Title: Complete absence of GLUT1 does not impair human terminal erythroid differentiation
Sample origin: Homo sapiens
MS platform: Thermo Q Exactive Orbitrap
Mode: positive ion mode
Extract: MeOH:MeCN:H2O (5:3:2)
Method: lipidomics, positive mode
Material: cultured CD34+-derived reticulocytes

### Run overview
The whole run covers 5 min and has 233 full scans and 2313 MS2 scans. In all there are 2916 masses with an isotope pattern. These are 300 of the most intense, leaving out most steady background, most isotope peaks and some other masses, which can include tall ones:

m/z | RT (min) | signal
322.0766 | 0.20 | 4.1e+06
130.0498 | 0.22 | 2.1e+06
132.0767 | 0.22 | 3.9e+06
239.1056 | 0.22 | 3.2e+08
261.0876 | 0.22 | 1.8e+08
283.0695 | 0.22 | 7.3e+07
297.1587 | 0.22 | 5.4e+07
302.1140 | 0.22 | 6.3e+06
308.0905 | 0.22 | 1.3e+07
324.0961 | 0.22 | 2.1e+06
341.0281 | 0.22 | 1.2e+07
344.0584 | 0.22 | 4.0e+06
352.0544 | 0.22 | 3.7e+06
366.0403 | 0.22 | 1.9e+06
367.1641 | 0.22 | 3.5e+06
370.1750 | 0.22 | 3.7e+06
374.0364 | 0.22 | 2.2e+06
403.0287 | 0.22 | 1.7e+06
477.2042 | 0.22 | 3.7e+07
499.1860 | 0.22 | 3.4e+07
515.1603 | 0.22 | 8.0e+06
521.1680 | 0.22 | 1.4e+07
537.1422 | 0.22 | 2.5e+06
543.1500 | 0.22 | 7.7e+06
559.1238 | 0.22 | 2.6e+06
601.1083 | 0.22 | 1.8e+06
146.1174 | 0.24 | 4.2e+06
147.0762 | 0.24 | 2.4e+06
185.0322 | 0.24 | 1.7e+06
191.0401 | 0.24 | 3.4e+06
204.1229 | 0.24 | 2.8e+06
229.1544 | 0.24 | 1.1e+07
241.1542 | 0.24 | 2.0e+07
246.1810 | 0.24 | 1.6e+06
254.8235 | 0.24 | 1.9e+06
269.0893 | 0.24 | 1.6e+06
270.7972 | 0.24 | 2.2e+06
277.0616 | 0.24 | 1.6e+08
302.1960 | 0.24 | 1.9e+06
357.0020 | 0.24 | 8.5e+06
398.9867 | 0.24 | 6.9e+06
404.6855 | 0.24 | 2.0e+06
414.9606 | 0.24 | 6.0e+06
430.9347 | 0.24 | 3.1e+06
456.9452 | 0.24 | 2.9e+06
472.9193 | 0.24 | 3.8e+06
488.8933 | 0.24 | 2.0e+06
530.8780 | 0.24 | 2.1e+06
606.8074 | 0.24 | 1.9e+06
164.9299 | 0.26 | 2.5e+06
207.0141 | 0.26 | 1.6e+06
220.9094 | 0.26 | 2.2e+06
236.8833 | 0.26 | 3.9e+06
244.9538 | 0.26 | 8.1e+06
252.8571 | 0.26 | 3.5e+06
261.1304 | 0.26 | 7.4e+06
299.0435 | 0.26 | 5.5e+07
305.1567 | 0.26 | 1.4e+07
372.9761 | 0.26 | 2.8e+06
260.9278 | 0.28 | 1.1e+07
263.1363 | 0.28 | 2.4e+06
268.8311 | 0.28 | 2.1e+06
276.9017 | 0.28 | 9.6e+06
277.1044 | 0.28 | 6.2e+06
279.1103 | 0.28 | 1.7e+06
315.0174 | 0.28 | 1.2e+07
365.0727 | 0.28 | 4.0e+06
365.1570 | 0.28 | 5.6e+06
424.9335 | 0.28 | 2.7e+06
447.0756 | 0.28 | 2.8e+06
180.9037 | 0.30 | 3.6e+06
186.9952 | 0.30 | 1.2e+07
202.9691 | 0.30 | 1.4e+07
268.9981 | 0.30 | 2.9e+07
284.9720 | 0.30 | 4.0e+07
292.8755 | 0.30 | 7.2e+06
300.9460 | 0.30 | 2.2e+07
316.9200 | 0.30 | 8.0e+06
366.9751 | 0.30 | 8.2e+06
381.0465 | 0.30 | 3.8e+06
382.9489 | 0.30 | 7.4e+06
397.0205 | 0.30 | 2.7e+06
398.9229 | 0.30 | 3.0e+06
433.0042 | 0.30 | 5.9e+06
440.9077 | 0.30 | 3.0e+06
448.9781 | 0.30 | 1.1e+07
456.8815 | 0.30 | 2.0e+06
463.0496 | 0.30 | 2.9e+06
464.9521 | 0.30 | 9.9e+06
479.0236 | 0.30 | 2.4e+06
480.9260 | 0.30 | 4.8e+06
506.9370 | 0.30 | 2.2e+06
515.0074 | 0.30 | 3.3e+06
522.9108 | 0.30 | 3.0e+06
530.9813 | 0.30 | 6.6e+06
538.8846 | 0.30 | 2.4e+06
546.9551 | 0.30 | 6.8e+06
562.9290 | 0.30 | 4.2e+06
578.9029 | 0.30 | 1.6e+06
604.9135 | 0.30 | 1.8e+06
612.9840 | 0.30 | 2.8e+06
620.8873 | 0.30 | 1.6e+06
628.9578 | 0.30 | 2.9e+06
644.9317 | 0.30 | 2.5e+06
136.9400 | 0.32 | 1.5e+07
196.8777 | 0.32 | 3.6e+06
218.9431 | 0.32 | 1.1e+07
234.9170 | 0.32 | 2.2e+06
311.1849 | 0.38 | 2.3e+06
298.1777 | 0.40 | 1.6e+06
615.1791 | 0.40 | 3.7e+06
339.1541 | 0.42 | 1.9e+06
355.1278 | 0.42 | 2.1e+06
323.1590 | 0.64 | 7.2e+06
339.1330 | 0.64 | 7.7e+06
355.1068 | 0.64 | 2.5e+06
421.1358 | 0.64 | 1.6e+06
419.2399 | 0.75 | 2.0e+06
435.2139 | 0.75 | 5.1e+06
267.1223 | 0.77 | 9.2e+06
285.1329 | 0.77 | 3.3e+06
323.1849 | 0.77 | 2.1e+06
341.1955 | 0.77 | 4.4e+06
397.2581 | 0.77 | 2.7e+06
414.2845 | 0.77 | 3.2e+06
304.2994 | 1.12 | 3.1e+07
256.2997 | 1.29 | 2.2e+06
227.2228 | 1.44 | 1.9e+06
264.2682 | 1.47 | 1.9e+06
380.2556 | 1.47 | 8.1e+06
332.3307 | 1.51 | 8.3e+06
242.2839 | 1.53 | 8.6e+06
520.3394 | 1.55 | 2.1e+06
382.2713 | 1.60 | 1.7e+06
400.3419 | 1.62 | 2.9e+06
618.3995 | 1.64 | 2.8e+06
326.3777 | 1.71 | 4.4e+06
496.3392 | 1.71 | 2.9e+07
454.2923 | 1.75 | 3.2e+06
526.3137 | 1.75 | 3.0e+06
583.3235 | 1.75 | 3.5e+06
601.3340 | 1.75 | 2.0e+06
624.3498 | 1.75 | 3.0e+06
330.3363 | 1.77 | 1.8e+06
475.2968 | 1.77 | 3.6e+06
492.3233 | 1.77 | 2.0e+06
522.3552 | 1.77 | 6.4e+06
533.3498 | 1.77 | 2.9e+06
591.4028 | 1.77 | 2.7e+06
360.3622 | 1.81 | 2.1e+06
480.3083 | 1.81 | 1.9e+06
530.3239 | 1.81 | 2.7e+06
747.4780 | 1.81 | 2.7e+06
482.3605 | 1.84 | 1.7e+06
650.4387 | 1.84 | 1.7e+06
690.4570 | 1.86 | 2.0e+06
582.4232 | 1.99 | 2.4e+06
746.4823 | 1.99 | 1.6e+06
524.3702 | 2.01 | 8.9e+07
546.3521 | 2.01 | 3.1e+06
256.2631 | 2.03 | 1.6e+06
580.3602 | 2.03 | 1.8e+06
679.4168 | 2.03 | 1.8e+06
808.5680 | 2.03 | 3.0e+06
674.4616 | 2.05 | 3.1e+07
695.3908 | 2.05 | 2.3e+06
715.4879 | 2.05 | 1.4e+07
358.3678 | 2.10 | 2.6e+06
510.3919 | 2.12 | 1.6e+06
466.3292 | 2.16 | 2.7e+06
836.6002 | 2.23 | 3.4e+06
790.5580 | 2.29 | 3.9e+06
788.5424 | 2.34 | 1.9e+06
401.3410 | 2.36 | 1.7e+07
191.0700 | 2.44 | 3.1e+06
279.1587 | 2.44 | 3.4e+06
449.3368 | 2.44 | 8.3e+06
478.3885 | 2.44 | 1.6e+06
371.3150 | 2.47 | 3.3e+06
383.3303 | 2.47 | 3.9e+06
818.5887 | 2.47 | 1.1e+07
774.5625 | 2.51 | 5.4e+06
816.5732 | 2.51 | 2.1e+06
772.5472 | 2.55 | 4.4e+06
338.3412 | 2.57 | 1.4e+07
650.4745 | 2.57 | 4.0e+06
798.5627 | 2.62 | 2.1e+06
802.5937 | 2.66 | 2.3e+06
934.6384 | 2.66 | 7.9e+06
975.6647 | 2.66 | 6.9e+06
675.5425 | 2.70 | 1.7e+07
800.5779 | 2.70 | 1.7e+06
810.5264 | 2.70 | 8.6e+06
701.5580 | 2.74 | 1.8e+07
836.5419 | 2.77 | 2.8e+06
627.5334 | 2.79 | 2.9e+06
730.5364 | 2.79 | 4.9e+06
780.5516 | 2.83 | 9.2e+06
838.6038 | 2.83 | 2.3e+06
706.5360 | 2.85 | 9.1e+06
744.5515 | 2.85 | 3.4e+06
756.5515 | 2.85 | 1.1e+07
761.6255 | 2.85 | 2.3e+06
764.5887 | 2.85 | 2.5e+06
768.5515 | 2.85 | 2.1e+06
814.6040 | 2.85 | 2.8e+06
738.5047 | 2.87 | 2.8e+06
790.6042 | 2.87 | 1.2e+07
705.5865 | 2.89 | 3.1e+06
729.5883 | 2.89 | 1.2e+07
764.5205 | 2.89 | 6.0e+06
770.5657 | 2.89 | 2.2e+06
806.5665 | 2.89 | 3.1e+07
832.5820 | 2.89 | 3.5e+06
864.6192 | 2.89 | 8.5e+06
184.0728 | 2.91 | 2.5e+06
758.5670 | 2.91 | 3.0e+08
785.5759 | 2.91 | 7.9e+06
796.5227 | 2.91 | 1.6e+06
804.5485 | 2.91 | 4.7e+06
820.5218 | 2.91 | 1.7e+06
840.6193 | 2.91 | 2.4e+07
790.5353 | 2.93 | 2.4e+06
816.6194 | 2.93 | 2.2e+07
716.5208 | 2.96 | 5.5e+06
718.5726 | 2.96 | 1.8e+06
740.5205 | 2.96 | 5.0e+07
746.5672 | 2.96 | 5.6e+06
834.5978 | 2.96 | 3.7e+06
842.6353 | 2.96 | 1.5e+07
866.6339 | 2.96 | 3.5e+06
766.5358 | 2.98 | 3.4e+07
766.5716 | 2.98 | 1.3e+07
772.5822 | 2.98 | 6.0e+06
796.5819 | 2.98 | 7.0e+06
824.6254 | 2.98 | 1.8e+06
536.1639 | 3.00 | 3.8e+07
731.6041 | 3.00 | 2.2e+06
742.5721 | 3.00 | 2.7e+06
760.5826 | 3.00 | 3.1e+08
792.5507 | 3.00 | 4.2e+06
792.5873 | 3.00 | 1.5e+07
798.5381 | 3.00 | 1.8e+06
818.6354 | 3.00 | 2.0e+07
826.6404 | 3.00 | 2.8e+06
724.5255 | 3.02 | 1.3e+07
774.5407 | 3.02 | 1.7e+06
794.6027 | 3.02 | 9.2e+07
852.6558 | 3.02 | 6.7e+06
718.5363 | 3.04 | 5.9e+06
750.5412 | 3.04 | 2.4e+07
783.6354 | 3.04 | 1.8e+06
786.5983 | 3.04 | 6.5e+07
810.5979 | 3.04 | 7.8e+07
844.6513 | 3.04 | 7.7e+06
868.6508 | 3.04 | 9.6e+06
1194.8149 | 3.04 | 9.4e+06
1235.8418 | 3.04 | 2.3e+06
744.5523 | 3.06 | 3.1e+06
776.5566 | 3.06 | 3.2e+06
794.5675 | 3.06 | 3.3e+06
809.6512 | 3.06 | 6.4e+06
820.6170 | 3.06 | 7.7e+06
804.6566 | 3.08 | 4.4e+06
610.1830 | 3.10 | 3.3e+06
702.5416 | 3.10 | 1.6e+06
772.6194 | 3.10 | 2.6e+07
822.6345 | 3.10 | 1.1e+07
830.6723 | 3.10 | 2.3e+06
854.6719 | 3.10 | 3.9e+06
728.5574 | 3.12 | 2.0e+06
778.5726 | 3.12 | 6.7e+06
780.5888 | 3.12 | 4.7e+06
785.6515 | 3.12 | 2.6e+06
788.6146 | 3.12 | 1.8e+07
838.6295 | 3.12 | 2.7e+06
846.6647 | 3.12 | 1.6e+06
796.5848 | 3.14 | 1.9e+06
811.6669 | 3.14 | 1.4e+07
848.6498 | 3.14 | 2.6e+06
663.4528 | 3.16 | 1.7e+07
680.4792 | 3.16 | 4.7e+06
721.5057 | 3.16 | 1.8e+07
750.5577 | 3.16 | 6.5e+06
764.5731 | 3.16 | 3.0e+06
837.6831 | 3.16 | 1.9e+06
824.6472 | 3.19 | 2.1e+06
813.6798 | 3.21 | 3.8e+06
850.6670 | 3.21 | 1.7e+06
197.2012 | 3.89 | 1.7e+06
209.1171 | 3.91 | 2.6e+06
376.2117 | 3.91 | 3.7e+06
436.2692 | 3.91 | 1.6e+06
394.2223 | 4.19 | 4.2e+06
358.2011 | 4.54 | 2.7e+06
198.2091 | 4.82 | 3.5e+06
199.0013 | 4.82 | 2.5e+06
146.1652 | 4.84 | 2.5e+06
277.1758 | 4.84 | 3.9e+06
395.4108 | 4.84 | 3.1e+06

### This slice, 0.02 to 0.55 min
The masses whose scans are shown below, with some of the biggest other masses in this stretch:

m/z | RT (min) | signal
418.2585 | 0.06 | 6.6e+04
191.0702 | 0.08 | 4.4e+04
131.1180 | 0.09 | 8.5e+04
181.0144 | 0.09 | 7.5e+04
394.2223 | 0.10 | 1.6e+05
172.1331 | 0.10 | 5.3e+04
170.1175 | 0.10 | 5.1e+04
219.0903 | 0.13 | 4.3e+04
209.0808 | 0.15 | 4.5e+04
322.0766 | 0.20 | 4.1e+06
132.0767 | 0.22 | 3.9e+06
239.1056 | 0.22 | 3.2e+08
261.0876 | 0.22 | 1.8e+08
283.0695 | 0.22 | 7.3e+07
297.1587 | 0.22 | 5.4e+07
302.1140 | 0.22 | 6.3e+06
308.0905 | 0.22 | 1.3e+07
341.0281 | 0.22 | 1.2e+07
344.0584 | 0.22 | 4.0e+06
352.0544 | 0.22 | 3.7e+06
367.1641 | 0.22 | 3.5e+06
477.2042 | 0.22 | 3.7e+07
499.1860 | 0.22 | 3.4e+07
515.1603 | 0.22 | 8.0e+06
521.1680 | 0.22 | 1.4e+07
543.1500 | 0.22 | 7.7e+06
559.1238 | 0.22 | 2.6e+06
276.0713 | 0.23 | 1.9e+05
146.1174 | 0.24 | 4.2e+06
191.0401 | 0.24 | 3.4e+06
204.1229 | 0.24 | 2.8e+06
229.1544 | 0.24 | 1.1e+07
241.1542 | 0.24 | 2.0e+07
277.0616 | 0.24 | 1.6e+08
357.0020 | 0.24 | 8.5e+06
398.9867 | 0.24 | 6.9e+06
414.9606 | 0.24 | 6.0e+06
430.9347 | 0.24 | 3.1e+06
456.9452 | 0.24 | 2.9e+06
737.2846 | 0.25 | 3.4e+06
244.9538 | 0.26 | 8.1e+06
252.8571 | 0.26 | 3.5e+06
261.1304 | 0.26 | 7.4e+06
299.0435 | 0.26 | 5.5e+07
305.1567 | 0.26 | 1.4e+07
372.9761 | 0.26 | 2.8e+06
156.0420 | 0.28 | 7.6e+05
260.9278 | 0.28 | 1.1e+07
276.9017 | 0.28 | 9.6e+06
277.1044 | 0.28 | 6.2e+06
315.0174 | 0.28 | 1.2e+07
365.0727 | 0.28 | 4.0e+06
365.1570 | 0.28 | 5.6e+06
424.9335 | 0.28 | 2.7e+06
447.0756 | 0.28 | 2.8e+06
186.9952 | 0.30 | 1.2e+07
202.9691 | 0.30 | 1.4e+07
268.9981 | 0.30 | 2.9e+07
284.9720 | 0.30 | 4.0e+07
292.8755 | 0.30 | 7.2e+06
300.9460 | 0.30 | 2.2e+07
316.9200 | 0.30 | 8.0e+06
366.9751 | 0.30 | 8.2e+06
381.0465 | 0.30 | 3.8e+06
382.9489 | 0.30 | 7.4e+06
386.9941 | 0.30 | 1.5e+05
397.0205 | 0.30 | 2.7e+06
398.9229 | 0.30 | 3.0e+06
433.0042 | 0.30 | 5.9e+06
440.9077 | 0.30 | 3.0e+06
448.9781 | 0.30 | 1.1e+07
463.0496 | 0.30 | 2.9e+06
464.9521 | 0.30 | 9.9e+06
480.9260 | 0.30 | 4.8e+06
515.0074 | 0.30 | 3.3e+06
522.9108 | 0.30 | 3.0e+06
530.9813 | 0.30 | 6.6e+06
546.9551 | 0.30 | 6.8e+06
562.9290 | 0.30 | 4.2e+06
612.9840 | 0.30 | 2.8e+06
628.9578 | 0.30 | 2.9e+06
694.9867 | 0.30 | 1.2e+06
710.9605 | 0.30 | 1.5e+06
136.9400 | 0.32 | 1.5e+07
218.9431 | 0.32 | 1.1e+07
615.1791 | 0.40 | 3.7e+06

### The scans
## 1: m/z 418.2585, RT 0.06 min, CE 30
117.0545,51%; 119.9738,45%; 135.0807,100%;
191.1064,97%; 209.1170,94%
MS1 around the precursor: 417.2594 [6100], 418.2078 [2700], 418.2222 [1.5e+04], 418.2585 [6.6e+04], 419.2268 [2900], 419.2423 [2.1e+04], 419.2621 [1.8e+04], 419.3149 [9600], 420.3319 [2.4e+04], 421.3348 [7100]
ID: Best ion formula, uncertain: C24H36NO5+. Estimated probability 0.85.
Annotated peaks: 117.0545 = C5H9O3+; 135.0807 = C9H11O+; 191.1064 = C12H15O2+; 209.1170 = C12H17O3+

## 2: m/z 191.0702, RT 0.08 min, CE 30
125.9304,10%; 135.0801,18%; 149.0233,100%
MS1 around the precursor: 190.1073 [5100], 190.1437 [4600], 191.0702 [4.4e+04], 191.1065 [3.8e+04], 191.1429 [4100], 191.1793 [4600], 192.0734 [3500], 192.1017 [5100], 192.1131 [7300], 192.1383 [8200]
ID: Best ion formula, uncertain: C11H11O3+. Estimated probability 0.71. The spectrum may be mixed.
Annotated peaks: 135.0801 = C9H11O+ (C2O2 lost); 149.0233 = C8H5O3+ (C3H6 lost)

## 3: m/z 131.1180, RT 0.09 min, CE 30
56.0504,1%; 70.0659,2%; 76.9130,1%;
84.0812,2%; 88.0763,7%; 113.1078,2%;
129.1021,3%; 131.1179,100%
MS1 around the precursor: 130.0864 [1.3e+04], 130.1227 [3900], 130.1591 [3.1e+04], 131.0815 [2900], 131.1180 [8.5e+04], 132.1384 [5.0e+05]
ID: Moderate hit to 1-Piperazineethanol, N1CCN(CCO)CC1; C6H14N2O as [M+H]+. The formula is firmer than the structure.
Annotated peaks: 56.0504 = C3H6N+ (C3H9NO lost); 70.0659 = C4H8N+ (C2H7NO lost); 84.0812 = C5H10N+ (CH5NO lost); 88.0763 = C4H10NO+ (C2H5N lost); 113.1078 = C6H13N2+ (H2O lost); 131.1179 = C6H15N2O+ precursor

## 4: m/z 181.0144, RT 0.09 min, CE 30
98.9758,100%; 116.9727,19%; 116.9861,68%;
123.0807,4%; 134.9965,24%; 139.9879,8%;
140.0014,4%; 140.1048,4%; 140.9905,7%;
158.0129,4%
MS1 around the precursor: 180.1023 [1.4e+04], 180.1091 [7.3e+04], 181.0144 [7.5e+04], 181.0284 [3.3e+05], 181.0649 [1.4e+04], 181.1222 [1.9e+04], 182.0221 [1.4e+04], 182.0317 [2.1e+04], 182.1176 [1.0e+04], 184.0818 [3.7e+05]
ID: Reads as inorganic or metal-containing ion. Estimated probability 0.80. The spectrum may be mixed.

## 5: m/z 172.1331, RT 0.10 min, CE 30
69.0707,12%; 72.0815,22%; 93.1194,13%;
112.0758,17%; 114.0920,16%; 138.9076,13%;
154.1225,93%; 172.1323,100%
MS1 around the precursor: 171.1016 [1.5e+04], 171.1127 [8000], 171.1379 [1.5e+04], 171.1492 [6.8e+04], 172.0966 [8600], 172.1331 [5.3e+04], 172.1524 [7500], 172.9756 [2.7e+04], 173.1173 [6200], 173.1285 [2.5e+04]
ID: Likely formula C9H17NO2 ([M+H]+, ion C9H18NO2+). Estimated probability 0.80.
Annotated peaks: 69.0707 = C5H9+ (C4H9NO2 lost); 72.0815 = C4H10N+ (C5H8O2 lost); 112.0758 = C6H10NO+ (C3H8O lost); 114.0920 = C6H12NO+ (C3H6O lost); 154.1225 = C9H16NO+ (H2O lost); 172.1323 = C9H18NO2+ precursor

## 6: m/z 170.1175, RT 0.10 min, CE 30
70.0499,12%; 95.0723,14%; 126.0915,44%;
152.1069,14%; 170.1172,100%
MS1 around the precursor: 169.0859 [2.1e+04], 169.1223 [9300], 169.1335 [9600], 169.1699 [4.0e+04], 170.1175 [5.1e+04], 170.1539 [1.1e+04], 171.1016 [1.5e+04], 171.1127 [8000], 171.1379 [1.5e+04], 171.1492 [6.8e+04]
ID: Composition C9H16NO2+; not identified further. Estimated probability 0.98.
Annotated peaks: 126.0915 = C7H12NO+ (C2H4O lost); 152.1069 = C9H14NO+ (H2O lost); 170.1172 = C9H16NO2+ precursor

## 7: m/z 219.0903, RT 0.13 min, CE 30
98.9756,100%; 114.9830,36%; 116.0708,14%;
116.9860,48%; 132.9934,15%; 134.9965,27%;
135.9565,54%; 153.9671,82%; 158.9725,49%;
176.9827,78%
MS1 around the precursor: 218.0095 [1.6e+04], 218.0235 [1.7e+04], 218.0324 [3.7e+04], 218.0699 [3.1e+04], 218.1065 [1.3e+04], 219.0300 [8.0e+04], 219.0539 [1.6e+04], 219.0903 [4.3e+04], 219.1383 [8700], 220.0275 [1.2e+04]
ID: Reads as inorganic or metal-containing ion. Estimated probability 0.80. The spectrum may be mixed.

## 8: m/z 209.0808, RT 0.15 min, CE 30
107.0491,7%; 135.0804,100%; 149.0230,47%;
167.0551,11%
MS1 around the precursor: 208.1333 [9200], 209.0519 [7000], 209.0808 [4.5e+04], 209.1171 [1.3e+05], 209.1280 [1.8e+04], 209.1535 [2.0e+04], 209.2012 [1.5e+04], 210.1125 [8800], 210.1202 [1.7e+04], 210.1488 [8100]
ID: Likely formula C11H12O4 ([M+H]+, ion C11H13O4+). Estimated probability 0.79. The spectrum may be mixed.
Annotated peaks: 107.0491 = C7H7O+ (C4H6O3 lost); 135.0804 = C9H11O+ (C2H2O3 lost); 149.0230 = C8H5O3+ (C3H8O lost)

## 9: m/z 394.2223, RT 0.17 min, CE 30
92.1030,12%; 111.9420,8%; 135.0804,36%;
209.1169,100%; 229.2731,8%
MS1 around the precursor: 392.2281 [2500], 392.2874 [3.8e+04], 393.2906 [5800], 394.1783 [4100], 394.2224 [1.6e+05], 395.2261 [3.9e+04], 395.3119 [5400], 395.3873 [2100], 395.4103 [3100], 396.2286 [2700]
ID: Bisphenol A bis(2,3-dihydroxypropyl) ether, CC(C)(c1ccc(OCC(O)CO)cc1)c1ccc(OCC(O)CO)cc1; C21H28O6, [M+NH4]+. No standard was run. Estimated probability 0.93.
Chance of each structure for C21H28O6 [M+NH4]+: Bisphenol A bis(2,3-dihydroxypropyl) ether, CC(C)(c1ccc(OCC(O)CO)cc1)c1ccc(OCC(O)CO)cc1: 0.93; something else: 0.07
Annotated peaks: 135.0804 = C9H11O+; 209.1169 = C12H17O3+ (piece *C(C)(C)c1ccc(OCC(O)CO)cc1)

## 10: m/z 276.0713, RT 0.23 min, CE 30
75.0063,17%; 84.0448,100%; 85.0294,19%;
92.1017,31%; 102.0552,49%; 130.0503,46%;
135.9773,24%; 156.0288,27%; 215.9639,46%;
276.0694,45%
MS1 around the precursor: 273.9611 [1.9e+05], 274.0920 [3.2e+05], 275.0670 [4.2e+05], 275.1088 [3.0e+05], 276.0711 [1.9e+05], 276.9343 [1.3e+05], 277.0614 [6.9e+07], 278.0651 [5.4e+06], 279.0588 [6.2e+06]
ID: Formula: undetermined. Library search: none.

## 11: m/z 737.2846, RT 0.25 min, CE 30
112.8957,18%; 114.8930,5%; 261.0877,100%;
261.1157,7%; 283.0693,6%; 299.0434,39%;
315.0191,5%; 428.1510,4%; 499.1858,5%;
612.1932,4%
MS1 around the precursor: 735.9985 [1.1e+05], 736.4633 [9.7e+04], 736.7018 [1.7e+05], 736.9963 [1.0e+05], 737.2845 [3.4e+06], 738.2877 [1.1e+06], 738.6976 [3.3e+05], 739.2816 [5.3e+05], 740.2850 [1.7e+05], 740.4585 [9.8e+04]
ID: Tentative formulas, best first: C26H50N4O18P+ 0.46. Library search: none.

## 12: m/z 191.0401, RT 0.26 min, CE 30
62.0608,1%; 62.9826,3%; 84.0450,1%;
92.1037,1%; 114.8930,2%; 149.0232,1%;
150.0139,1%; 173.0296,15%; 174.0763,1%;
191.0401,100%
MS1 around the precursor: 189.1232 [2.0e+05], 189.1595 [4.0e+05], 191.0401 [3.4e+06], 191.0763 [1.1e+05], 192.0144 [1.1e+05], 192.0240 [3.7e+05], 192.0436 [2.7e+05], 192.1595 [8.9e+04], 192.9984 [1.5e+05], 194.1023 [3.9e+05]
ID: Neutral losses: H2O to 173.0296. Formula: undetermined. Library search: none.

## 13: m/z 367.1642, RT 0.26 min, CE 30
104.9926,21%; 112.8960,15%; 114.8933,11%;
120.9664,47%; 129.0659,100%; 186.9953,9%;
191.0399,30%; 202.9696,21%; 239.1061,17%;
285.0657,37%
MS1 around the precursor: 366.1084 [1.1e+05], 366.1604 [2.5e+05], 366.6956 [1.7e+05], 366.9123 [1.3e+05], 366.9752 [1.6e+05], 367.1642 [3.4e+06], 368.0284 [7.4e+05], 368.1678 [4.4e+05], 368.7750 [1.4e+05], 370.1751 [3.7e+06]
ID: Formula: undetermined. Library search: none.

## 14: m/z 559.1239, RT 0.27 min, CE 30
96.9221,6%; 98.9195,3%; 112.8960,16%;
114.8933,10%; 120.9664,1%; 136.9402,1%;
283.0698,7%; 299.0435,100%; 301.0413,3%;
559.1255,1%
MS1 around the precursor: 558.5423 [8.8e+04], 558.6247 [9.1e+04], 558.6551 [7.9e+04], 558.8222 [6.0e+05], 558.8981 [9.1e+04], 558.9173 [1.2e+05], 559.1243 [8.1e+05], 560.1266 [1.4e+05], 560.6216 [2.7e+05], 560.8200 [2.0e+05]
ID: Tentative formulas, best first: C28H25ClN2NaO7+ 0.13. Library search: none. The spectrum may be mixed.

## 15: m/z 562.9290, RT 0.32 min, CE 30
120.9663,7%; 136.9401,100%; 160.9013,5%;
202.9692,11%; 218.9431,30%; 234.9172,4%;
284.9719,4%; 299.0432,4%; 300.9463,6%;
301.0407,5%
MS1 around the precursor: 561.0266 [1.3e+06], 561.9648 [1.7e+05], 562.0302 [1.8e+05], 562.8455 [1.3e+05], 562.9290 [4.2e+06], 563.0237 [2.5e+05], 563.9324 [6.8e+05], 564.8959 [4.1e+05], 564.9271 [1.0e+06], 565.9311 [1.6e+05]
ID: Reads as inorganic or metal-containing ion. Estimated probability 0.80.

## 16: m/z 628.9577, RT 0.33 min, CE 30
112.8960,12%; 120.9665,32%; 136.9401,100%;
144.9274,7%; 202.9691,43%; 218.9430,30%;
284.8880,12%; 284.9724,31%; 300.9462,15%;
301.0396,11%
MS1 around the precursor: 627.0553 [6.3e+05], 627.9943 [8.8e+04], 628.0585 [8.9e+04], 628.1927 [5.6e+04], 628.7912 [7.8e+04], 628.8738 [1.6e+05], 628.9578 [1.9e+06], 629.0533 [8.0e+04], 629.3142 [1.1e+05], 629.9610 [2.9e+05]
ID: Reads as inorganic or metal-containing ion. Estimated probability 0.80.

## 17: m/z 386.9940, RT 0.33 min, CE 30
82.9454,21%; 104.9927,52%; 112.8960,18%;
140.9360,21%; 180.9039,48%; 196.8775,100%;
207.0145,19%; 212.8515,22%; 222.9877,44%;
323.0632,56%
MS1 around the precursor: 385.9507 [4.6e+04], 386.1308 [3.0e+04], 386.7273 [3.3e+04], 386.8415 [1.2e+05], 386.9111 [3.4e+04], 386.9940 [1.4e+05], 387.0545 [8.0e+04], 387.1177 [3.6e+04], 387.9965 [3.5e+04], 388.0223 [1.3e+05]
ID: Reads as inorganic or metal-containing ion. Estimated probability 0.65. The spectrum may be mixed.

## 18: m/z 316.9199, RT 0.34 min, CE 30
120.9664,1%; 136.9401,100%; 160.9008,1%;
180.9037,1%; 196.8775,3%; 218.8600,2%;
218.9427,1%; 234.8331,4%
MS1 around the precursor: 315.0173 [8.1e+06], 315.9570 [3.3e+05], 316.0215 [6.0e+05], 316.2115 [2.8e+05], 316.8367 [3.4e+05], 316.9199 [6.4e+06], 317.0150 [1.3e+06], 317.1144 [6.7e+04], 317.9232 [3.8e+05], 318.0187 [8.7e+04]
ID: Reads as inorganic or metal-containing ion. Estimated probability 0.80.

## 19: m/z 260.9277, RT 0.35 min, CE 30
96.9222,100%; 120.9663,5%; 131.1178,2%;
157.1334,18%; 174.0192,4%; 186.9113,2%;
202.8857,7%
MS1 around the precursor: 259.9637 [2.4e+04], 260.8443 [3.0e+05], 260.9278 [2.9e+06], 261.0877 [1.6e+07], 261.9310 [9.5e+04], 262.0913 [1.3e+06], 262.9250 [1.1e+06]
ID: Reads as inorganic or metal-containing ion. Estimated probability 0.80. The spectrum may be mixed.

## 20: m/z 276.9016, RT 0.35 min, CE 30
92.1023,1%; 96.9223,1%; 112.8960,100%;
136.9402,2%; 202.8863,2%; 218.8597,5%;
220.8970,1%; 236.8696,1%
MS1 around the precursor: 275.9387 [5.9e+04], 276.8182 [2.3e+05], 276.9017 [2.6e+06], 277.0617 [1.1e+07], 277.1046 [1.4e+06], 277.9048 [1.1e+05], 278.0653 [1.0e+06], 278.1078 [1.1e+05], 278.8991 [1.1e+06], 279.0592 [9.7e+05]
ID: Reads as salt cluster ion (C4H6O4ClNa2K2+). Estimated probability 0.95. The spectrum may be mixed.

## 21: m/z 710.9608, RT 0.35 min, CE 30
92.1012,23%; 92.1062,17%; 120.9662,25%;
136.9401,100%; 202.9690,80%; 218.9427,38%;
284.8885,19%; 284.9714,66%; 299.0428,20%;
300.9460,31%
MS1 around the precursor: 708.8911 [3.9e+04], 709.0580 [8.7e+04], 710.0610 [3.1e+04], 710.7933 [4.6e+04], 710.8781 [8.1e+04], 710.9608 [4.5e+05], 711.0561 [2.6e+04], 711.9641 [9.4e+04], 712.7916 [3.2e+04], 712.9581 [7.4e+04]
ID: Reads as salt cluster ion (C14H24O18PNa7K+). Estimated probability 0.83.

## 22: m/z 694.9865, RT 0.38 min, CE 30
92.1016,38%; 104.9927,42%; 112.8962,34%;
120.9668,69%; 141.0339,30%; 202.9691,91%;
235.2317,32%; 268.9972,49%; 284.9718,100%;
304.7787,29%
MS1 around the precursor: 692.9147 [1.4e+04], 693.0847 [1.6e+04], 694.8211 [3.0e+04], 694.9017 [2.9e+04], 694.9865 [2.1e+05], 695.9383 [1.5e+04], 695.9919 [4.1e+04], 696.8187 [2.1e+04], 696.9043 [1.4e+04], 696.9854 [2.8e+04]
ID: Reads as inorganic or metal-containing ion. A better scan would help confirm this. Estimated probability 0.78.

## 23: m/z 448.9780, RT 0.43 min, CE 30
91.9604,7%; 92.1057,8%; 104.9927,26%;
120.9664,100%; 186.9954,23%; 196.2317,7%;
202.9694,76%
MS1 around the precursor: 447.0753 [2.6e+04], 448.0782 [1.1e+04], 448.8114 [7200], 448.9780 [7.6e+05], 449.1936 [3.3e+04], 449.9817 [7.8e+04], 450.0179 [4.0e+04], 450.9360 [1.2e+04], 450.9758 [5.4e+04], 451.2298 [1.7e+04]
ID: Reads as inorganic or metal-containing ion. Estimated probability 0.80.

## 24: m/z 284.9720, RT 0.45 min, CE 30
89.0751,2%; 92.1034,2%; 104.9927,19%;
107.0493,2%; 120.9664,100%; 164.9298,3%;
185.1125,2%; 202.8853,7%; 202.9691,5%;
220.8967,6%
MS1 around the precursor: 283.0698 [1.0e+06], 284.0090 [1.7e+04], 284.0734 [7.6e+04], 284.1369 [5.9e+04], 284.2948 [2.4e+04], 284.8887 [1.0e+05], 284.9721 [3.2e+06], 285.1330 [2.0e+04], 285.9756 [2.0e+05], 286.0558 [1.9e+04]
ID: Reads as inorganic or metal-containing ion. Estimated probability 0.80.

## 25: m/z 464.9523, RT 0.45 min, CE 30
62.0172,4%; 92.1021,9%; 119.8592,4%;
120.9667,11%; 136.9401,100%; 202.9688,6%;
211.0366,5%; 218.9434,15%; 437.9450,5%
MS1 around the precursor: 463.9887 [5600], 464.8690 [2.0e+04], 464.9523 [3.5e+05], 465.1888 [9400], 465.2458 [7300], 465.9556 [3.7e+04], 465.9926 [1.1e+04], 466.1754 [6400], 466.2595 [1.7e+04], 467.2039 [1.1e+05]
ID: Reads as inorganic or metal-containing ion. Estimated probability 0.80.

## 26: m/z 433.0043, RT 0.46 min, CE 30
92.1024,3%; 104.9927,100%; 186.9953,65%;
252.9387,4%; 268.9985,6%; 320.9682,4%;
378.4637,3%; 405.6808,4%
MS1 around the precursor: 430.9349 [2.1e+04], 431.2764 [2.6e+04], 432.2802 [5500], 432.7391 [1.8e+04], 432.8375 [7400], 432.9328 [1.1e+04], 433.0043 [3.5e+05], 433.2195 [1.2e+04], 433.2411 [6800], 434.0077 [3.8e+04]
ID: Reads as salt cluster ion (C10H15O10Na6+). Estimated probability 0.87.

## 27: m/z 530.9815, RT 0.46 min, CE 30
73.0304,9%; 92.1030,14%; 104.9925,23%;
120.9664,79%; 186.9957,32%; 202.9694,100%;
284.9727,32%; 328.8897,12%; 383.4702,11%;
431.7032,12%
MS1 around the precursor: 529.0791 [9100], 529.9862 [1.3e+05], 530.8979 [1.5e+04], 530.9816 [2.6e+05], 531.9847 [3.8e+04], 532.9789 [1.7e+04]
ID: Reads as inorganic or metal-containing ion. Estimated probability 0.80.

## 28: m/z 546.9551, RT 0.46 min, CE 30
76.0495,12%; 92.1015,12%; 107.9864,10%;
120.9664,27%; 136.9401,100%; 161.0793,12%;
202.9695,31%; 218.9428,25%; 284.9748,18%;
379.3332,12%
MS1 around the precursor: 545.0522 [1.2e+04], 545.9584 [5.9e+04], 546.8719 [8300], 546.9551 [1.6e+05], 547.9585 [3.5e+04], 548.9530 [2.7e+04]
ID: Reads as inorganic or metal-containing ion. Estimated probability 0.80.

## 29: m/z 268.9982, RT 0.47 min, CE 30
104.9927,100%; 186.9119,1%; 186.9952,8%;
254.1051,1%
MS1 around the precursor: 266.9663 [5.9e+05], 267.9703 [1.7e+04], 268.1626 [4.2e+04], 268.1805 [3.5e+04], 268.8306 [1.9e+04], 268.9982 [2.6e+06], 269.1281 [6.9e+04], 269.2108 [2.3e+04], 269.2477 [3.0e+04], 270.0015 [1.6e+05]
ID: Reads as salt cluster ion (C6H9O6Na4+). Estimated probability 0.97.

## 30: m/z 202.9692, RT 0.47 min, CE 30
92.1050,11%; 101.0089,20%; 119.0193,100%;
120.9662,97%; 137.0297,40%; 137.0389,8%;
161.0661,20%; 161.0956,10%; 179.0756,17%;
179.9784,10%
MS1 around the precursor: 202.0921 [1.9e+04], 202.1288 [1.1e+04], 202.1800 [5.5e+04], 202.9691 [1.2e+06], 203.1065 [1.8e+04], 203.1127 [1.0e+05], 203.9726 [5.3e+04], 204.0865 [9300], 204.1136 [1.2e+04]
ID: Reads as salt cluster ion (C2H6O6PNa2+). A better scan would help confirm this. Estimated probability 0.95.

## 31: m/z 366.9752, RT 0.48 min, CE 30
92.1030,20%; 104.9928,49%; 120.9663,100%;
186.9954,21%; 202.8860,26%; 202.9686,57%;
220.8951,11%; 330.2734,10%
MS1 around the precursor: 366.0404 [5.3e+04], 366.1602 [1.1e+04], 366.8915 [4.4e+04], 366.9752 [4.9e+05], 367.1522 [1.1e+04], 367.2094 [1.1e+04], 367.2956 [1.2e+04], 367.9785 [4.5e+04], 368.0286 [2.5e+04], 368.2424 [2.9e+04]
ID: Reads as salt cluster ion (C6H12O10PNa4+). Estimated probability 0.93.

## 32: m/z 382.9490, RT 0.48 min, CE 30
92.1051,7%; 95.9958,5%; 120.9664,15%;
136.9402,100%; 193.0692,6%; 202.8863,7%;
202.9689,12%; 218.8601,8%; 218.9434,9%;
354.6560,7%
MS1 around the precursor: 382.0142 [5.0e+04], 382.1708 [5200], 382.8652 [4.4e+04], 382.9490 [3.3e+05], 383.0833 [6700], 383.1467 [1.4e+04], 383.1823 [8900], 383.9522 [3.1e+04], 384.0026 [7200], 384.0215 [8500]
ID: Reads as inorganic or metal-containing ion. Estimated probability 0.80.

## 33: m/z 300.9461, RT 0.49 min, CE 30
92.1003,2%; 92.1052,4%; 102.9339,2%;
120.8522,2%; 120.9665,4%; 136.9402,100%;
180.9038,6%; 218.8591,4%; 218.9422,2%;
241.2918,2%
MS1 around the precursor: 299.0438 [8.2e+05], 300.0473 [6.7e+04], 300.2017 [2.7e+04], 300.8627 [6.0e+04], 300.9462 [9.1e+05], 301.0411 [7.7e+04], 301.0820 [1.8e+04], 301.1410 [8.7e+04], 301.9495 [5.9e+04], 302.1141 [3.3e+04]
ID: Reads as salt cluster ion (C6H9O6Na2K2+). Estimated probability 0.97.

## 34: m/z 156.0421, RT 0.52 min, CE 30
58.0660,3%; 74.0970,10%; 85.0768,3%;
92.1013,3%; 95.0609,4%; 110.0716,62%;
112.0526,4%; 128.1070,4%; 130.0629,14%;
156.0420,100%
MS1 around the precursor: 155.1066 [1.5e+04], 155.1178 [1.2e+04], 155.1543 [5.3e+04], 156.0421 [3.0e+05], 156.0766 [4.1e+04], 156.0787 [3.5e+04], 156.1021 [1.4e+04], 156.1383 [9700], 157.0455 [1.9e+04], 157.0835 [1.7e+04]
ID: Best ion formula, uncertain: C3H11NO4P+. This spectrum alone may not be enough to confirm it.

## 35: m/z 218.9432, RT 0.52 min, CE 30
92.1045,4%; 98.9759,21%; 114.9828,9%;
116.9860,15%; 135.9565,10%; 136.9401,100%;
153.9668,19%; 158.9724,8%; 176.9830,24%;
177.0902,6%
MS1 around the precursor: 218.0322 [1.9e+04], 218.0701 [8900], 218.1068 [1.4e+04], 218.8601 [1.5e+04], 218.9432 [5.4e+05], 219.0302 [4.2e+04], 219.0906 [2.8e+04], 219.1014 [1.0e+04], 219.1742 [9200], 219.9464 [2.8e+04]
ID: Reads as inorganic or metal-containing ion. Estimated probability 0.80.

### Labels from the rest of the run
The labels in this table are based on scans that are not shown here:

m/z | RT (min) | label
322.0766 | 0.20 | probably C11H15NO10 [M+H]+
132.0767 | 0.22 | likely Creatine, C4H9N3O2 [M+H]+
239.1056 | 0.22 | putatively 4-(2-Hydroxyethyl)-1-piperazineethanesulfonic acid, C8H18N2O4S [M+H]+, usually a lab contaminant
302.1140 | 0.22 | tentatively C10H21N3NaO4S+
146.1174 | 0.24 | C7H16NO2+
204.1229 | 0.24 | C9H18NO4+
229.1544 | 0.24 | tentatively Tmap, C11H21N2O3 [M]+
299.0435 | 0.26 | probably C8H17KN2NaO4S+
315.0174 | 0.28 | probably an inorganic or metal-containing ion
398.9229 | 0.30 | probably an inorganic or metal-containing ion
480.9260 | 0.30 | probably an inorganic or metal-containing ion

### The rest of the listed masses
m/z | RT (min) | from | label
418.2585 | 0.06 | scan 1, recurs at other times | tentatively C24H36NO5+ (perhaps background, or a peak's tail)
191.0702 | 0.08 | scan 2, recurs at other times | tentatively C11H11O3+ (the spectrum may be mixed) (perhaps background, or a peak's tail)
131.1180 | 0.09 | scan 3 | tentatively 1-Piperazineethanol or an isomer, C6H14N2O [M+H]+, usually a lab contaminant
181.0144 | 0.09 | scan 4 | probably an inorganic or metal-containing ion
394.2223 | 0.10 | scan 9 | Bisphenol A bis(2,3-dihydroxypropyl) ether, C21H28O6 [M+NH4]+, usually a lab contaminant
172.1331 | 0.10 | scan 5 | probably C9H17NO2 [M+H]+
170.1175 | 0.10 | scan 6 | C9H16NO2+
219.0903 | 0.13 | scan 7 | probably an inorganic or metal-containing ion
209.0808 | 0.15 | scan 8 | probably C11H12O4 [M+H]+ (the spectrum may be mixed)
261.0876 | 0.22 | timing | probably [M+Na]+ of the molecule that gives 239.1056 (C8H18N2O4S), usually a lab contaminant
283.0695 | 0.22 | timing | probably [M+2Na-H]+ of the molecule that gives 239.1056 (C8H18N2O4S), usually a lab contaminant
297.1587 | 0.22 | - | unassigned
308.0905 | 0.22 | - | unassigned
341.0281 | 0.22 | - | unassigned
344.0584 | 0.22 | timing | probably [M+Na]+ of the molecule that gives 322.0766 (C11H15NO10)
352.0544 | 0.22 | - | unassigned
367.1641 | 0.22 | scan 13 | unassigned
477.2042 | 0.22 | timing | probably [2M+H]+ of the molecule that gives 239.1056 (C8H18N2O4S), usually a lab contaminant
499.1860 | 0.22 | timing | probably [2M+Na]+ of the molecule that gives 239.1056 (C8H18N2O4S), usually a lab contaminant
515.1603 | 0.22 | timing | probably [2M+K]+ of the molecule that gives 239.1056 (C8H18N2O4S), usually a lab contaminant
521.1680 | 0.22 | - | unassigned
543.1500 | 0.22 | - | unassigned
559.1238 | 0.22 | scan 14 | unassigned
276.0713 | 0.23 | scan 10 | unassigned
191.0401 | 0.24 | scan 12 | unassigned
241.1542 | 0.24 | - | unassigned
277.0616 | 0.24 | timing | probably [M+K]+ of the molecule that gives 239.1056 (C8H18N2O4S), usually a lab contaminant
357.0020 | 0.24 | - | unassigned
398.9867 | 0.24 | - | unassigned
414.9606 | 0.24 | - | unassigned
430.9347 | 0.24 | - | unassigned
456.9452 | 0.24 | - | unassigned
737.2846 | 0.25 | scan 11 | unassigned
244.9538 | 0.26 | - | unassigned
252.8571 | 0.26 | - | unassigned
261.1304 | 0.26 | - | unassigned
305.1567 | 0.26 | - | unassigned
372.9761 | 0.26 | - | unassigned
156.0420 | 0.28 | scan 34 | tentatively C3H11NO4P+
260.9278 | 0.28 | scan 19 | probably an inorganic or metal-containing ion
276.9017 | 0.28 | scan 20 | probably a salt cluster ion
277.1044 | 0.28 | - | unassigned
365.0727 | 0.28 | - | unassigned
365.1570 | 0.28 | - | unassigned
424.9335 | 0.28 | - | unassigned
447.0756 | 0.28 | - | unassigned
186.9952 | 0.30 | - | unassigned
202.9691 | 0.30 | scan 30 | probably a salt cluster ion
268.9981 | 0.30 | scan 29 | probably a salt cluster ion
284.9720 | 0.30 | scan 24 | probably an inorganic or metal-containing ion
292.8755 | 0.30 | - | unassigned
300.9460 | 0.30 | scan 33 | probably a salt cluster ion
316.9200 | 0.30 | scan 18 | probably an inorganic or metal-containing ion
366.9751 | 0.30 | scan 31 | probably a salt cluster ion
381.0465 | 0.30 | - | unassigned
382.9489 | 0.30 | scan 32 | probably an inorganic or metal-containing ion
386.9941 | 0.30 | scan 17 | probably an inorganic or metal-containing ion
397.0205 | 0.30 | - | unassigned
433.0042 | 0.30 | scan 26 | probably a salt cluster ion
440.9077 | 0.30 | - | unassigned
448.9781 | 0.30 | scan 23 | probably an inorganic or metal-containing ion
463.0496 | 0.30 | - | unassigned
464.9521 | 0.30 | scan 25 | probably an inorganic or metal-containing ion
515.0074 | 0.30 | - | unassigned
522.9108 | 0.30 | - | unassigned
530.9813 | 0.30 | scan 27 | probably an inorganic or metal-containing ion
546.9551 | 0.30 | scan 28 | probably an inorganic or metal-containing ion
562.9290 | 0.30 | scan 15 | probably an inorganic or metal-containing ion
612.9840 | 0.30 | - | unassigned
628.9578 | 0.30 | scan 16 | probably an inorganic or metal-containing ion
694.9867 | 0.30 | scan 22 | probably an inorganic or metal-containing ion
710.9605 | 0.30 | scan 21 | probably a salt cluster ion
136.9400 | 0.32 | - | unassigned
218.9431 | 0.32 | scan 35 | probably an inorganic or metal-containing ion
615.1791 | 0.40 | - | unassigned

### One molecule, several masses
- At 0.20 min, 2 masses probably come from one molecule, C11H15NO10: 322.0766 [M+H]+ and 344.0584 [M+Na]+.
- At 0.22 min, 7 masses probably come from one molecule, putatively 4-(2-Hydroxyethyl)-1-piperazineethanesulfonic acid (C8H18N2O4S), usually a lab contaminant: 239.1056 [M+H]+, 261.0876 [M+Na]+, 277.0616 [M+K]+, 283.0695 [M+2Na-H]+, 477.2042 [2M+H]+, 499.1860 [2M+Na]+ and 515.1603 [2M+K]+.